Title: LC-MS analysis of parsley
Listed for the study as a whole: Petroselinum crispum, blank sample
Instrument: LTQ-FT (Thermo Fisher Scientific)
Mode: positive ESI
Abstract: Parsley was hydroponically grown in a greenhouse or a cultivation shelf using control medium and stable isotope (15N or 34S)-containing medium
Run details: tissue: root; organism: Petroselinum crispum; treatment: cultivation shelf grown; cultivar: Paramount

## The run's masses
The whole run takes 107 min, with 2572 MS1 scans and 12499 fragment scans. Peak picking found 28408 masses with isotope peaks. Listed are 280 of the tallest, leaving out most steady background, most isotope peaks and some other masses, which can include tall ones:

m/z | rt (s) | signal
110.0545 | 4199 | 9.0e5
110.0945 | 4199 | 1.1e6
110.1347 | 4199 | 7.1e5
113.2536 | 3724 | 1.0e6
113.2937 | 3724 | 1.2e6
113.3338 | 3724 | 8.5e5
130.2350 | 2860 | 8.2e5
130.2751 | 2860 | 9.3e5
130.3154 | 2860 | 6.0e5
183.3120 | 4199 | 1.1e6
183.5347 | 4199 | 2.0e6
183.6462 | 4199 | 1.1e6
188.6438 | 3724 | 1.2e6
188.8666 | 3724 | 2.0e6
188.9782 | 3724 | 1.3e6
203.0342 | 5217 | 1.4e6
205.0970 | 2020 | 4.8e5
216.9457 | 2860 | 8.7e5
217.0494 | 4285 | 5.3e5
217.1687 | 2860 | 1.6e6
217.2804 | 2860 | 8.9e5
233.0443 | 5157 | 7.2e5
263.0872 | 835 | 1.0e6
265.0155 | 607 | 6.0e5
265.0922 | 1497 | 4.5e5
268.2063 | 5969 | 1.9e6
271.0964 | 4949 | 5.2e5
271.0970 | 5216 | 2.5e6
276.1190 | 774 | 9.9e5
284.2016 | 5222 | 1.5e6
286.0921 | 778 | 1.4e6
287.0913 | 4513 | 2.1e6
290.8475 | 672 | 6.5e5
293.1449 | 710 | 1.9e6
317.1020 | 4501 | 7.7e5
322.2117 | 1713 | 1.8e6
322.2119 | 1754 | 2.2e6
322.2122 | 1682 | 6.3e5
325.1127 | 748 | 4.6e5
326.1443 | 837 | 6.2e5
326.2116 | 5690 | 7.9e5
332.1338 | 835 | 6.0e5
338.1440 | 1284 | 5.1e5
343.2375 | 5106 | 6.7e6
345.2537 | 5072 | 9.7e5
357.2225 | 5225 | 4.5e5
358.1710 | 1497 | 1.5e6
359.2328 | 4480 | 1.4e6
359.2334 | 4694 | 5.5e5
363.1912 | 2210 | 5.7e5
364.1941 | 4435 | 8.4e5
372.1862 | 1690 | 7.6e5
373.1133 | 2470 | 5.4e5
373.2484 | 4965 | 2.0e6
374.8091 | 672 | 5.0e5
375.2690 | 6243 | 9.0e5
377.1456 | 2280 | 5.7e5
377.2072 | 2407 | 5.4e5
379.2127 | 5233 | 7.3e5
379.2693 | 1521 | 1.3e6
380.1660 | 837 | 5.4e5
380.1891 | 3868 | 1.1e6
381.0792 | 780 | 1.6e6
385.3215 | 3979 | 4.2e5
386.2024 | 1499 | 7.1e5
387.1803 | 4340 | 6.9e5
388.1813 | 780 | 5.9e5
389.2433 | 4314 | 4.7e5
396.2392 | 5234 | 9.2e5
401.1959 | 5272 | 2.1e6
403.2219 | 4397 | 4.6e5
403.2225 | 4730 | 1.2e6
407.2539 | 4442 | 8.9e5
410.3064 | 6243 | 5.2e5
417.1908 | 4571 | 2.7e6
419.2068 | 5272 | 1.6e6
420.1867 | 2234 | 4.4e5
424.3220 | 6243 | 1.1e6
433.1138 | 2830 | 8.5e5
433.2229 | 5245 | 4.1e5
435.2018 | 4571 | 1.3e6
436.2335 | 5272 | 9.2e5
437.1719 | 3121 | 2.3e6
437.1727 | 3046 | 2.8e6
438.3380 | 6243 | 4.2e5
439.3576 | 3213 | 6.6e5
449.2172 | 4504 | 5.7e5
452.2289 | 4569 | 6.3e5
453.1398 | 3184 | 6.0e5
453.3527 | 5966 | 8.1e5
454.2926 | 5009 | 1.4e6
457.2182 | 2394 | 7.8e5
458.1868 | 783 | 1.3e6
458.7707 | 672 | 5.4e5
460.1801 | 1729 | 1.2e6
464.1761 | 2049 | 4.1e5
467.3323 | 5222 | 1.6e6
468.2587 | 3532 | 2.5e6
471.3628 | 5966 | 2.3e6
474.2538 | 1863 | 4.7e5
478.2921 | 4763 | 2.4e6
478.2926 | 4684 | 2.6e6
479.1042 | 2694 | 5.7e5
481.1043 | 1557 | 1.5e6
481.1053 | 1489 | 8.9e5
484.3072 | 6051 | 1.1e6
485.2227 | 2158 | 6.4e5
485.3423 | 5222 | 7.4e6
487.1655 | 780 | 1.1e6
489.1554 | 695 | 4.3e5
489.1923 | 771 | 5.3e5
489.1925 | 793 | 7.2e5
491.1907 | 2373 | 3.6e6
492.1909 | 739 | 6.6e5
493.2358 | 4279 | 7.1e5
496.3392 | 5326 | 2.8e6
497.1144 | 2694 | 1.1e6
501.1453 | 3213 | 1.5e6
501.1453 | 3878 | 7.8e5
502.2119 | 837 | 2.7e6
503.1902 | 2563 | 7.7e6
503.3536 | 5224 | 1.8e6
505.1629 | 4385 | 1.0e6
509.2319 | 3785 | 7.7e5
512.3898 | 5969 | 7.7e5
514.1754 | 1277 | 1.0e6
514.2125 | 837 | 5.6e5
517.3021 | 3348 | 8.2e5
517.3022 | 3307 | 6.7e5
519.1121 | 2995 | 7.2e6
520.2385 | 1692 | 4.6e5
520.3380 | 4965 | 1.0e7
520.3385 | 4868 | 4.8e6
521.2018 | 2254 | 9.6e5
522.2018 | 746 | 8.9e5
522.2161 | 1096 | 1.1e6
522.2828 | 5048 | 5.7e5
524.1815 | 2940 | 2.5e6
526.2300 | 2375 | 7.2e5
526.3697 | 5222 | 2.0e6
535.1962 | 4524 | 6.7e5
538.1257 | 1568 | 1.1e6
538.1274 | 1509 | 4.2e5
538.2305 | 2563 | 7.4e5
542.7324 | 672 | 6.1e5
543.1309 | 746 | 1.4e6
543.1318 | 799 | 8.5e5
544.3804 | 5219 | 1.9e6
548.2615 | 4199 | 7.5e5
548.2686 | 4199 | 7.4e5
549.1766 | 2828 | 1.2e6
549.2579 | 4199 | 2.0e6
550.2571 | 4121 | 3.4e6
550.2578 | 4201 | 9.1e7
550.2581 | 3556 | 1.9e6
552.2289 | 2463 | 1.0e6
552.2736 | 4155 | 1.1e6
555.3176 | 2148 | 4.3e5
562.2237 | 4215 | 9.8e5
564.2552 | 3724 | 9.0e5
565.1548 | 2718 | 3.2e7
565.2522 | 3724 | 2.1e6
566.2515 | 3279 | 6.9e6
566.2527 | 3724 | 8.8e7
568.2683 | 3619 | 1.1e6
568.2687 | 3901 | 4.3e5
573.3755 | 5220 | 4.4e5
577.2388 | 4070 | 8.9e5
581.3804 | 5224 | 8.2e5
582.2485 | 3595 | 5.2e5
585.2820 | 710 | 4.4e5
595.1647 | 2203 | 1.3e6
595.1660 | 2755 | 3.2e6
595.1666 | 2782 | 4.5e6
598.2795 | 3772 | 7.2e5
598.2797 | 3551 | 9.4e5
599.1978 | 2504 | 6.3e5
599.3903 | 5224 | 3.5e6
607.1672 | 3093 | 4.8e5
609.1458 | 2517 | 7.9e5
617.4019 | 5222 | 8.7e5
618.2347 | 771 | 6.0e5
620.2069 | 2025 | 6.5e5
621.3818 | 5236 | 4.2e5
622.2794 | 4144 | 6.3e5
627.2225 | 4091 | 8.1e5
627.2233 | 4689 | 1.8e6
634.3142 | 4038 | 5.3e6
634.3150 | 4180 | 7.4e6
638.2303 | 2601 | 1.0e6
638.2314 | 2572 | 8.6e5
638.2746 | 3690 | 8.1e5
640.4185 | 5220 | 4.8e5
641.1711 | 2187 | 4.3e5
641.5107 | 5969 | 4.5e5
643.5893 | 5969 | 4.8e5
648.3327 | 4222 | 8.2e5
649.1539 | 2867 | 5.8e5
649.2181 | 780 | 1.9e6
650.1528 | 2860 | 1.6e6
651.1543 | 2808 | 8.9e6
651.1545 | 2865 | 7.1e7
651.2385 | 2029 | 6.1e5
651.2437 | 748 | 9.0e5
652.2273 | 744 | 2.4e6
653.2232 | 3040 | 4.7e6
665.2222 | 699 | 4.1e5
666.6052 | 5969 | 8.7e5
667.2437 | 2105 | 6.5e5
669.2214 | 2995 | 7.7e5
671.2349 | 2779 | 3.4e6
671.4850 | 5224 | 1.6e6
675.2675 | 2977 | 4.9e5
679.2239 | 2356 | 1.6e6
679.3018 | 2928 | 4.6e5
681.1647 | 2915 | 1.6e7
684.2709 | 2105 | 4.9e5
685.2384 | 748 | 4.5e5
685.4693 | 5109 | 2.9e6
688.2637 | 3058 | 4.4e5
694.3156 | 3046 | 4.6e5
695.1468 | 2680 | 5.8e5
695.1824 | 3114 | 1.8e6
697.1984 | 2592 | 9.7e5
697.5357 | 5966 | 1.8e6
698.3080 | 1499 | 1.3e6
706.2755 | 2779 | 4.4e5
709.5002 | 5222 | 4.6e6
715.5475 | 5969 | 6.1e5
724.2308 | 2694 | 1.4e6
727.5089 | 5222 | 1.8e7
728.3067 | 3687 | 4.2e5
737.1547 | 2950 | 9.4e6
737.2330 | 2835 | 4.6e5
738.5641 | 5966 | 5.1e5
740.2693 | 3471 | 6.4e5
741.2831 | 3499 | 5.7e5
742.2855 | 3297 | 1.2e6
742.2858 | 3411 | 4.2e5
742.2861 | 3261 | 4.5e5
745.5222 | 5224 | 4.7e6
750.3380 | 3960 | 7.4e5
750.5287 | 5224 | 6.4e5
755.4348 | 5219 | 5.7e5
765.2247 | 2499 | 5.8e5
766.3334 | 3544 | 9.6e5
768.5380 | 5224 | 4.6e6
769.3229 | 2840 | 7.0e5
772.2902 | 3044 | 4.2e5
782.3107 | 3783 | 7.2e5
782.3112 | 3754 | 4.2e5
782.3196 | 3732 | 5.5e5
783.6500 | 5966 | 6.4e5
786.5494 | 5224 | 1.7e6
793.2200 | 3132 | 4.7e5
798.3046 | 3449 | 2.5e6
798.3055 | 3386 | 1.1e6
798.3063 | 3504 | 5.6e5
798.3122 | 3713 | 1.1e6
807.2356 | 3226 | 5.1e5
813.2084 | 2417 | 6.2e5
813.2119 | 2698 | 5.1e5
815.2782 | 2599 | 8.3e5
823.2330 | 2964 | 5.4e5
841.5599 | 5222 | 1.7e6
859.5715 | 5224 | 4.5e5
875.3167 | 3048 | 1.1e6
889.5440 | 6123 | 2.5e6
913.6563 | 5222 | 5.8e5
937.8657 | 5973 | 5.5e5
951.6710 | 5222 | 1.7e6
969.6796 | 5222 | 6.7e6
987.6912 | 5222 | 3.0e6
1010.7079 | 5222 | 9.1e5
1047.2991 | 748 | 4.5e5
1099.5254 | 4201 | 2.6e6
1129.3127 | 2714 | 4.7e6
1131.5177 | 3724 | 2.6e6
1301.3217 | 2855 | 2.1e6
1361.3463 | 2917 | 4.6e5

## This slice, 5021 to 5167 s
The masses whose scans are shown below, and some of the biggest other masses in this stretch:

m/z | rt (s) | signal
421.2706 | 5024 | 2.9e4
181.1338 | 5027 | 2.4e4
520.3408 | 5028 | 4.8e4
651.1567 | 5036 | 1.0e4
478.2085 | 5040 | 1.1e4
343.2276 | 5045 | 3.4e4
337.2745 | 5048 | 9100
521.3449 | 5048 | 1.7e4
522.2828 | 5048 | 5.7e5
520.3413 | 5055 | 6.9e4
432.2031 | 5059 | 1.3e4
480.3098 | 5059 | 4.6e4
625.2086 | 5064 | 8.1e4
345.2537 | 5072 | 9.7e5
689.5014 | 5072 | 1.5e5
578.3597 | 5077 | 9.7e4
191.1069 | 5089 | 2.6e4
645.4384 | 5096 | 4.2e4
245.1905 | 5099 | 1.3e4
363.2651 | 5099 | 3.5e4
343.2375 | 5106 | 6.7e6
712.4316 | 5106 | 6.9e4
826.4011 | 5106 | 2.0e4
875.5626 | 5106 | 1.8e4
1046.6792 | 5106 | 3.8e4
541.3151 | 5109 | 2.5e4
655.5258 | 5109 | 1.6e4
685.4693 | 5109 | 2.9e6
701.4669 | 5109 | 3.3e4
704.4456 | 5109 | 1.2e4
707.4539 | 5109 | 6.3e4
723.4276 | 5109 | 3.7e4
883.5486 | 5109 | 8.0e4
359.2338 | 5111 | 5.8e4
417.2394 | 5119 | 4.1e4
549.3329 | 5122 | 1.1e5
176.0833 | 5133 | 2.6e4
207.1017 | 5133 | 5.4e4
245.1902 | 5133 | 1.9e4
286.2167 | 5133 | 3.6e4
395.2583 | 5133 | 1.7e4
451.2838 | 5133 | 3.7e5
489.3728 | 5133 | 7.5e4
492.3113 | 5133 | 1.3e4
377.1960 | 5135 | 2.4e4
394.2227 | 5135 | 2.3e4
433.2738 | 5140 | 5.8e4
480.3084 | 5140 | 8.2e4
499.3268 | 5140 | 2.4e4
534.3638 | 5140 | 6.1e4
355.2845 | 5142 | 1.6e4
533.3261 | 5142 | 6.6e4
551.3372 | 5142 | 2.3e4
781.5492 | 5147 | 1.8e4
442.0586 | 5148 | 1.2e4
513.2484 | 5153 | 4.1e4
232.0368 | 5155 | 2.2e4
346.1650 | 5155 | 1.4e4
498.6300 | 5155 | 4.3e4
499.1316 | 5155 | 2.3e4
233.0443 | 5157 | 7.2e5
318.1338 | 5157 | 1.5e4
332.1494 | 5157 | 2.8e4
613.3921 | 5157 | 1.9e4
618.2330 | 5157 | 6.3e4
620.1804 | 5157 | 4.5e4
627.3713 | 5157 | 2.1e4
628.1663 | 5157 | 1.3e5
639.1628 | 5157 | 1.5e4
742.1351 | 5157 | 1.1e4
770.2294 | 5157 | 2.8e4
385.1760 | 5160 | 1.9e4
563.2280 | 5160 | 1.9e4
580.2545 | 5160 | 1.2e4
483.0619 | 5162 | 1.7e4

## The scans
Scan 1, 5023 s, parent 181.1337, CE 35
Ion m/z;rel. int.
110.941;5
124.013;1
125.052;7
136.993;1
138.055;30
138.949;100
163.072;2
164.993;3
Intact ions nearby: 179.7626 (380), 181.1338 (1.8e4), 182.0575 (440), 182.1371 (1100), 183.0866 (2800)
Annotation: Best ion formula, uncertain: C10H17N2O+. Some main peaks are unassigned, so the spectrum may be mixed.

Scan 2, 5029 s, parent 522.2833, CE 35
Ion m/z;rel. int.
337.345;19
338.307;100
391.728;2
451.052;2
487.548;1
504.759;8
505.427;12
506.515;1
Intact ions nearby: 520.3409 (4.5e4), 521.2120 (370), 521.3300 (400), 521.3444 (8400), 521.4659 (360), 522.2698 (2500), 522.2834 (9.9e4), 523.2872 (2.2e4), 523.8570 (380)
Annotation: Best ion formula, uncertain: C24H45NO9P+. This scan alone may not settle the call.

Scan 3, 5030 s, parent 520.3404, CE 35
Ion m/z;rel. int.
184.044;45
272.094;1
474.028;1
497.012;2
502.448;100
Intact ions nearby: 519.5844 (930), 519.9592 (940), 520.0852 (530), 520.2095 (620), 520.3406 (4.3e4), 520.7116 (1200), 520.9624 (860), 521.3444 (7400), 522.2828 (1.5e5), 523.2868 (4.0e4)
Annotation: Best ion formula, uncertain: C26H51NO7P+. Some main peaks are unassigned, so the spectrum may be mixed.

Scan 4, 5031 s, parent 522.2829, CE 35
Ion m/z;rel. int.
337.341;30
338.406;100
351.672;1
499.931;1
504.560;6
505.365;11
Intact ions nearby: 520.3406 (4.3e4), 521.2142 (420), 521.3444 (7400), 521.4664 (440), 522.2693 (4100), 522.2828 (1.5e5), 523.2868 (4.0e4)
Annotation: Best ion formula, uncertain: C24H45NO9P+. This scan alone may not settle the call. Some main peaks are unassigned, so the spectrum may be mixed.

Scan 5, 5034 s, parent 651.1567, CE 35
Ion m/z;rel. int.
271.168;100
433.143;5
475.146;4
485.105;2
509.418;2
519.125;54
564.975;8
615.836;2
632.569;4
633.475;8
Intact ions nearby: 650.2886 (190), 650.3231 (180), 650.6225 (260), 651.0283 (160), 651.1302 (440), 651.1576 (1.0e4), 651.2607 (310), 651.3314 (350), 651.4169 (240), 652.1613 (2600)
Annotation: Formula candidates: C21H37N2O17P2+ 0.09. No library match.

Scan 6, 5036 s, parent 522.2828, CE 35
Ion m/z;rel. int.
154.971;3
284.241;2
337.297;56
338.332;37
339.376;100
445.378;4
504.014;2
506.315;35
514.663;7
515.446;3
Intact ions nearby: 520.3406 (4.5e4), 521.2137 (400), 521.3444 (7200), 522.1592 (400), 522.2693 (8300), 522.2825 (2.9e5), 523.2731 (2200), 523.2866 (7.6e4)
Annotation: Best ion formula, uncertain: C24H45NO9P+. This scan alone may not settle the call. Some main peaks are unassigned, so the spectrum may be mixed.

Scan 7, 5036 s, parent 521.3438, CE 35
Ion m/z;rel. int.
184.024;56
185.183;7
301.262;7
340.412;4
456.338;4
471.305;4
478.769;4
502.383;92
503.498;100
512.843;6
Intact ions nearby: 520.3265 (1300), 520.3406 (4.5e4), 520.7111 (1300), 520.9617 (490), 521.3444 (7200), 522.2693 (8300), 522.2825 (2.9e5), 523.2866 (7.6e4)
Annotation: Best ion formula, uncertain: C26H51NO7P+. The selected precursor is its M+1 isotope peak.

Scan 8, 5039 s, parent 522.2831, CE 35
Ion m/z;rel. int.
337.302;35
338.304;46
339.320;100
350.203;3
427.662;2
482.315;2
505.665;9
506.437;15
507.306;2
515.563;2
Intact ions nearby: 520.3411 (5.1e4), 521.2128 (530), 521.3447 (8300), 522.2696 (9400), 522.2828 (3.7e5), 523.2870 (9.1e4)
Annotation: Best ion formula, uncertain: C24H45NO9P+. This scan alone may not settle the call.

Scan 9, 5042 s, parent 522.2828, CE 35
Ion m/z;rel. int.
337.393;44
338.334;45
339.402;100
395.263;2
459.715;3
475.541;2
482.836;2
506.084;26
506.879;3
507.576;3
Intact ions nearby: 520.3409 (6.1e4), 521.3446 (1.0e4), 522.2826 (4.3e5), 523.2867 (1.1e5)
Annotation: Best ion formula, uncertain: C24H45NO9P+. This scan alone may not settle the call. Some main peaks are unassigned, so the spectrum may be mixed.

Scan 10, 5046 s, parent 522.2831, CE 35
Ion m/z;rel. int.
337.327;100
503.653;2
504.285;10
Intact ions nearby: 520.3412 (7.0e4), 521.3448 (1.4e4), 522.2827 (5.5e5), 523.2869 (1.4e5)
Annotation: Best ion formula, uncertain: C24H45NO9P+. This scan alone may not settle the call. Some main peaks are unassigned, so the spectrum may be mixed.

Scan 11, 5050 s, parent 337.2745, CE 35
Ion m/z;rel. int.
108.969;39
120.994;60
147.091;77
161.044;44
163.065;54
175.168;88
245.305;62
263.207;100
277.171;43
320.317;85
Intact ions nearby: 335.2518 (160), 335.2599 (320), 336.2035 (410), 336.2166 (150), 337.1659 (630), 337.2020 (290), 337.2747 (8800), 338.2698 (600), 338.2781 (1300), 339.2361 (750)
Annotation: Best ion formula, uncertain: C21H37O3+. This scan alone may not settle the call. Some main peaks are unassigned, so the spectrum may be mixed.

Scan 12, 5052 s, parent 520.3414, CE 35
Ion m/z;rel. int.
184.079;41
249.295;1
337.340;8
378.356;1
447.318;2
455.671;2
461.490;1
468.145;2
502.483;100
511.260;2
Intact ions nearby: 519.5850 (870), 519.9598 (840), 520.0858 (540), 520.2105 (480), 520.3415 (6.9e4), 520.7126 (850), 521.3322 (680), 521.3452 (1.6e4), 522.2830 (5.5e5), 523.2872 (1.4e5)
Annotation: Best ion formula, uncertain: C26H51NO7P+. This scan alone may not settle the call. Some main peaks are unassigned, so the spectrum may be mixed.

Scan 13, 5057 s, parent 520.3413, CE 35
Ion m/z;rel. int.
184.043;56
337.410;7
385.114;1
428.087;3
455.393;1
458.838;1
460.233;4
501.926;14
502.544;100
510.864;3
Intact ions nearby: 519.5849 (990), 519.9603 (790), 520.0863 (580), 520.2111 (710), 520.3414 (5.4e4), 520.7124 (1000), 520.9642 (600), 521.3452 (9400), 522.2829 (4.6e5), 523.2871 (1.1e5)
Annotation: Best ion formula, uncertain: C26H51NO7P+. This scan alone may not settle the call. Some main peaks are unassigned, so the spectrum may be mixed.

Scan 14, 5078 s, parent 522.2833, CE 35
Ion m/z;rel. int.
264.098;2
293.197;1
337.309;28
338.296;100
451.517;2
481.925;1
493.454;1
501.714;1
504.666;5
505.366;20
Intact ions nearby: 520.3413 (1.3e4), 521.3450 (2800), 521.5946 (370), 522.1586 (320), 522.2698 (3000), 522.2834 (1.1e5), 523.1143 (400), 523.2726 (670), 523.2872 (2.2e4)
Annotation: Formula candidates: C24H45NO9P+ 0.39. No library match.

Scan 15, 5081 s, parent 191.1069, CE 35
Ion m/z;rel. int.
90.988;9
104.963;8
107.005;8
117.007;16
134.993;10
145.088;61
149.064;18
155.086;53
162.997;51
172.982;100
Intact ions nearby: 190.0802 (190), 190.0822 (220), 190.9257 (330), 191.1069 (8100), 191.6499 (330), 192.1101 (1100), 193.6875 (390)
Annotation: Mass differences fit 2 H2O to 155.086. No formula scored well. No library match.

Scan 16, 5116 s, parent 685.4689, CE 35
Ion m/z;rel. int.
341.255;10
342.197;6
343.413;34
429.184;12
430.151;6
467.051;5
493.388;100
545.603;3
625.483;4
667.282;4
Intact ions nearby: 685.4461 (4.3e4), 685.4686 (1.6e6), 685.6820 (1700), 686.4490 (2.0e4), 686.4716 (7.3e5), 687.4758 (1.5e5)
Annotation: Best ion formula, uncertain: C41H65O8+. This scan alone may not settle the call. (p = 0.83).
Peak assignments: 493.388 C30H53O5+ loss of C11H12O3

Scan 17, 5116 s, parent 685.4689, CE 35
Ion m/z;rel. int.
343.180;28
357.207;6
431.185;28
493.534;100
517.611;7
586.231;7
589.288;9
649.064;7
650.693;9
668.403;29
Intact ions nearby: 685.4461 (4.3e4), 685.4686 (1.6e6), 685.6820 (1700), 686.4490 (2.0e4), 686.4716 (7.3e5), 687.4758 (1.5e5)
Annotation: Best ion formula, uncertain: C41H65O8+. This scan alone may not settle the call. Some main peaks are unassigned, so the spectrum may be mixed.

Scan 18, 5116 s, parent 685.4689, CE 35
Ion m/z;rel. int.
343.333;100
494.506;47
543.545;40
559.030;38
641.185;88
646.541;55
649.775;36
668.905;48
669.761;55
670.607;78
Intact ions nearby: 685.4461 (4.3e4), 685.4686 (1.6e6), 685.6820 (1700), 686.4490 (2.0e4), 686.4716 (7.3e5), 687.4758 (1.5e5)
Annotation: Best ion formula, uncertain: C41H65O8+. This scan alone may not settle the call. Some main peaks are unassigned, so the spectrum may be mixed.

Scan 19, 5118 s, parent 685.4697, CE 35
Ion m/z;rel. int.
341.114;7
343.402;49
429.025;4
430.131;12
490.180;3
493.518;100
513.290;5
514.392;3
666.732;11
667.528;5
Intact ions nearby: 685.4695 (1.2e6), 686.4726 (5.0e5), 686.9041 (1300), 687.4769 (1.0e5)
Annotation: Best ion formula, uncertain: C41H65O8+. This scan alone may not settle the call. Some main peaks are unassigned, so the spectrum may be mixed.

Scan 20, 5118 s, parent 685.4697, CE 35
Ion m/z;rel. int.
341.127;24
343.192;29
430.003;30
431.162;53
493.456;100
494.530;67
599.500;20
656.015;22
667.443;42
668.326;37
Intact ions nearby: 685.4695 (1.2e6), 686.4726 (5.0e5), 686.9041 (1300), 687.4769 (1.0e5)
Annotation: Best ion formula, uncertain: C41H65O8+. This scan alone may not settle the call. Some main peaks are unassigned, so the spectrum may be mixed.

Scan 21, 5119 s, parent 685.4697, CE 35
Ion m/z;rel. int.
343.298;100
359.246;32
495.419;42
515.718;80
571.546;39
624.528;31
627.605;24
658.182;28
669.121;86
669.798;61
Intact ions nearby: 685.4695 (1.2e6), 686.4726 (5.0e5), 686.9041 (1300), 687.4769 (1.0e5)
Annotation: Best ion formula, uncertain: C41H65O8+. This scan alone may not settle the call. Some main peaks are unassigned, so the spectrum may be mixed.

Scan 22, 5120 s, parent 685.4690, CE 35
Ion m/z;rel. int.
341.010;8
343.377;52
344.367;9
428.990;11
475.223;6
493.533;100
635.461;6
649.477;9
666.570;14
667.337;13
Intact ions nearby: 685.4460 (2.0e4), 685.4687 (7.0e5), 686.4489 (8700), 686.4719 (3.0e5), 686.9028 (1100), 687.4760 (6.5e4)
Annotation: Best ion formula, uncertain: C41H65O8+. This scan alone may not settle the call. Some main peaks are unassigned, so the spectrum may be mixed.

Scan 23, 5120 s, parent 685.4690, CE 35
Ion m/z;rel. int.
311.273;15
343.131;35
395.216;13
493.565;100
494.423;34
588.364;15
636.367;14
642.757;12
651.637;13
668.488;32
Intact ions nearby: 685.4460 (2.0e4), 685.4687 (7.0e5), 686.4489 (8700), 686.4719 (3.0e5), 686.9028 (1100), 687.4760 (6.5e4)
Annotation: Best ion formula, uncertain: C41H65O8+. This scan alone may not settle the call. Some main peaks are unassigned, so the spectrum may be mixed.

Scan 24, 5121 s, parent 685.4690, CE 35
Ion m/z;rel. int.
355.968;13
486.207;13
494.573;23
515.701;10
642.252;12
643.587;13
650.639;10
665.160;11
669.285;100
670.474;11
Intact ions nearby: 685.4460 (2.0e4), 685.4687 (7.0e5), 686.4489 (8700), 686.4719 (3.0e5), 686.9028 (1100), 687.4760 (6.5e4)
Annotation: Best ion formula, uncertain: C41H65O8+. This scan alone may not settle the call. Some main peaks are unassigned, so the spectrum may be mixed.

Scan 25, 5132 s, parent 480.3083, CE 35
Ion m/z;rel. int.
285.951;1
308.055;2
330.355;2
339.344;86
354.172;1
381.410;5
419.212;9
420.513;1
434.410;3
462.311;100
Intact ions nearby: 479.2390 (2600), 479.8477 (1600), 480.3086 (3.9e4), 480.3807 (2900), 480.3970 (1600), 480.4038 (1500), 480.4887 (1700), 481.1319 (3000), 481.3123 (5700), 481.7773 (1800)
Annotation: Best ion formula, uncertain: C23H47NO7P+. This scan alone may not settle the call. Some main peaks are unassigned, so the spectrum may be mixed.

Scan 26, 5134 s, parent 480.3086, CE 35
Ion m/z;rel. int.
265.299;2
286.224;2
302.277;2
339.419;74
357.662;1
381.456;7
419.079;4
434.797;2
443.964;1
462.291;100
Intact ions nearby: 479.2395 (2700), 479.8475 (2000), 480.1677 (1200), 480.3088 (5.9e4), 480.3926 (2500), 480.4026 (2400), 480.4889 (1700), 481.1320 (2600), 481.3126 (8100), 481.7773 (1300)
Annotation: Best ion formula, uncertain: C23H47NO7P+. This scan alone may not settle the call. Some main peaks are unassigned, so the spectrum may be mixed.

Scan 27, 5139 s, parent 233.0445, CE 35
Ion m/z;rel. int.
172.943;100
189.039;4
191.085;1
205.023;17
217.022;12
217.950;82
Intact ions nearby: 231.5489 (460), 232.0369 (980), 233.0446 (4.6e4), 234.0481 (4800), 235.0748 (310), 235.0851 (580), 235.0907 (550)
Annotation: Reads as inorganic or metal-containing ion. (p = 0.65)

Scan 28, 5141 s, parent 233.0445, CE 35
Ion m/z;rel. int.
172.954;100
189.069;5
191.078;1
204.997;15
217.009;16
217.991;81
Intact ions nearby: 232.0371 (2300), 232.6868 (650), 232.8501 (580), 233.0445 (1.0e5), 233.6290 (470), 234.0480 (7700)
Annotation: Reads as inorganic or metal-containing ion. This scan alone may not settle the call. (p = 0.78)

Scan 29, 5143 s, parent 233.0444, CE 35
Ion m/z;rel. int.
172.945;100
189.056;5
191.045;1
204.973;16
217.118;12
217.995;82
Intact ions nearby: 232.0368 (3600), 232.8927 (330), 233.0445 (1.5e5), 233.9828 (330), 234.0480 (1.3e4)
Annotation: Reads as inorganic or metal-containing ion. This scan alone may not settle the call. (p = 0.78)

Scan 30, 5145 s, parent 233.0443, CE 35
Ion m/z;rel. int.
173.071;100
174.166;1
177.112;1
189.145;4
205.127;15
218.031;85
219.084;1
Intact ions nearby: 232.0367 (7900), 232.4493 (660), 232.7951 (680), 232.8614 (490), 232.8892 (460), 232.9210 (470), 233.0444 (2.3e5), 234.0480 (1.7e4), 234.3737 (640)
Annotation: Reads as inorganic or metal-containing ion. This scan alone may not settle the call. (p = 0.78)

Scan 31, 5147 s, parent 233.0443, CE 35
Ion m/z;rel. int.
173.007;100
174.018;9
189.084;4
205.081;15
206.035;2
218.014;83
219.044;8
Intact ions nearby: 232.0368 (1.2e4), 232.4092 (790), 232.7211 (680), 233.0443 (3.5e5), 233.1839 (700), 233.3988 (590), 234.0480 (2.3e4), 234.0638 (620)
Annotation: Reads as inorganic or metal-containing ion. This scan alone may not settle the call. (p = 0.78)

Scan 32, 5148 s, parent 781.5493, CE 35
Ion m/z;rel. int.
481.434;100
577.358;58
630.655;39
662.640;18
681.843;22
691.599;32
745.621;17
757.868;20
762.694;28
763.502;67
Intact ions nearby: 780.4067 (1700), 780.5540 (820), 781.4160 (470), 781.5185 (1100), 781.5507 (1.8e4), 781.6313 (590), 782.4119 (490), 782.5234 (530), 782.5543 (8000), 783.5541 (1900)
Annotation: A weak lead: PE 38:6, C43H74NO8P, [M+NH4]+. Some main peaks are unassigned, so the spectrum may be mixed.

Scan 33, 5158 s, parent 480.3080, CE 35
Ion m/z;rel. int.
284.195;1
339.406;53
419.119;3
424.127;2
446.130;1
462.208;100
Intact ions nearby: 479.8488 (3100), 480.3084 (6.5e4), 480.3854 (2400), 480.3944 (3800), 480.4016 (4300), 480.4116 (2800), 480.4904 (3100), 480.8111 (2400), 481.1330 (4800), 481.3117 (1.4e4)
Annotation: Best ion formula, uncertain: C23H47NO7P+. This scan alone may not settle the call. Some main peaks are unassigned, so the spectrum may be mixed.

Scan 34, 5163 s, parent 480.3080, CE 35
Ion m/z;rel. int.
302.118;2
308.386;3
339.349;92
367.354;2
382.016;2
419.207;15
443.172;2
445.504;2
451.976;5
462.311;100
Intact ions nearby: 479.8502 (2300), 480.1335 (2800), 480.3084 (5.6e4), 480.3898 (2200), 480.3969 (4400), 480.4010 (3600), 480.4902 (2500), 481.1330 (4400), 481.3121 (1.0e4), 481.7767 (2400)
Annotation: Best ion formula, uncertain: C23H47NO7P+. This scan alone may not settle the call. Some main peaks are unassigned, so the spectrum may be mixed.

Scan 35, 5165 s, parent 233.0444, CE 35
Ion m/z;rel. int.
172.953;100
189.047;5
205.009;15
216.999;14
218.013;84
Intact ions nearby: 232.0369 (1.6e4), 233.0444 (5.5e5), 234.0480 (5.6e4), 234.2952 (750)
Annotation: Reads as inorganic or metal-containing ion. This scan alone may not settle the call. (p = 0.78)

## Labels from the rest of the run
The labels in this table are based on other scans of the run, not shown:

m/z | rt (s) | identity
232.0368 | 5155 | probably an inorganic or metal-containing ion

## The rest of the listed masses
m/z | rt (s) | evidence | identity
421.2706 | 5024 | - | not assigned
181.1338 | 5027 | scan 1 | tentatively C10H17N2O+ (the spectrum may be mixed)
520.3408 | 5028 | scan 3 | tentatively C26H51NO7P+ (the spectrum may be mixed)
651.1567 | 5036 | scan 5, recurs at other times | not assigned (perhaps background, or a peak's tail)
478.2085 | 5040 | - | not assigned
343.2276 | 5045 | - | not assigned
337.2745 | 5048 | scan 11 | tentatively C21H37O3+ (the spectrum may be mixed)
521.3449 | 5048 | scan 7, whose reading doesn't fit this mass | not assigned
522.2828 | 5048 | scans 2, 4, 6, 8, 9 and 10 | tentatively C24H45NO9P+
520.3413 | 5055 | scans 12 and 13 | tentatively C26H51NO7P+ (the spectrum may be mixed)
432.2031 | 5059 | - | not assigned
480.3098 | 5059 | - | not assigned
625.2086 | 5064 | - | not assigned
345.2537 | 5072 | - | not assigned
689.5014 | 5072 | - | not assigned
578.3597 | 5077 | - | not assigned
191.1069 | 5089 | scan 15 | not assigned
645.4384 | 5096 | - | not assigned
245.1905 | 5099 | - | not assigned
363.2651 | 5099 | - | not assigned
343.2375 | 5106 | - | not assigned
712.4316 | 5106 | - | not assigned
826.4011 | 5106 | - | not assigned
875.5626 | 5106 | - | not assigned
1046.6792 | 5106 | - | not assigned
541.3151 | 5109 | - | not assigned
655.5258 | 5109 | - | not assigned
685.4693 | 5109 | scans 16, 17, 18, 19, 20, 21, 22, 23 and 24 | tentatively C41H65O8+, which with 707.4539 and 723.4276 fits [M+H]+ of C41H64O8
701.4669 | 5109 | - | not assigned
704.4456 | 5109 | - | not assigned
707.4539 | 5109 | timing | probably [M+Na]+ of the molecule that gives 685.4693 (tentatively C41H64O8)
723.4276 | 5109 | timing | probably [M+K]+ of the molecule that gives 685.4693 (tentatively C41H64O8)
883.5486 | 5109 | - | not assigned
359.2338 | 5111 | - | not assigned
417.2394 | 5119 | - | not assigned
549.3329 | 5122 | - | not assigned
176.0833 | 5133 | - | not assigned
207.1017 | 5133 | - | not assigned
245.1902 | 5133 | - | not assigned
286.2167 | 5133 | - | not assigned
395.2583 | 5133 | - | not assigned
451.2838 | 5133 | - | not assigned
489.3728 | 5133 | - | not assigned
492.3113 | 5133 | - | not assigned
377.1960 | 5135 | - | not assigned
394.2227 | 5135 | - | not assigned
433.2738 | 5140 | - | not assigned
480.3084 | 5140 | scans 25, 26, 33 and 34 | tentatively C23H47NO7P+ (the spectrum may be mixed)
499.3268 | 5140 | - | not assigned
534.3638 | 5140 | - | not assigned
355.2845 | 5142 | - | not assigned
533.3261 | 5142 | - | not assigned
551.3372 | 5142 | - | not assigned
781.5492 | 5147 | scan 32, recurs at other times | tentatively PE 38:6, C43H74NO8P [M+NH4]+ (the spectrum may be mixed) (perhaps background, or a peak's tail)
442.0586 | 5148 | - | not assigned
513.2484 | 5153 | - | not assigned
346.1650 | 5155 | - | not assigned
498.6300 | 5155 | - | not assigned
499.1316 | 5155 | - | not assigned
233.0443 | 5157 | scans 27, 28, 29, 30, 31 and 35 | probably an inorganic or metal-containing ion
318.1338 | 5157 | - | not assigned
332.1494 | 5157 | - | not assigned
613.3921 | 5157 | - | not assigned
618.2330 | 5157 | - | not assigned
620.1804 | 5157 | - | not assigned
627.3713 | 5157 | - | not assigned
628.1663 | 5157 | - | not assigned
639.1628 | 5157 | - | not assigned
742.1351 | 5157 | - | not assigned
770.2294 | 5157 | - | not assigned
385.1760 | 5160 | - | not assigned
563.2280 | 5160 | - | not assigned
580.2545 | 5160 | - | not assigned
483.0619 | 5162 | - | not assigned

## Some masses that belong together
- At 5109 s, 3 masses probably come from one molecule, C41H64O8: 685.4693 [M+H]+, 707.4539 [M+Na]+ and 723.4276 [M+K]+.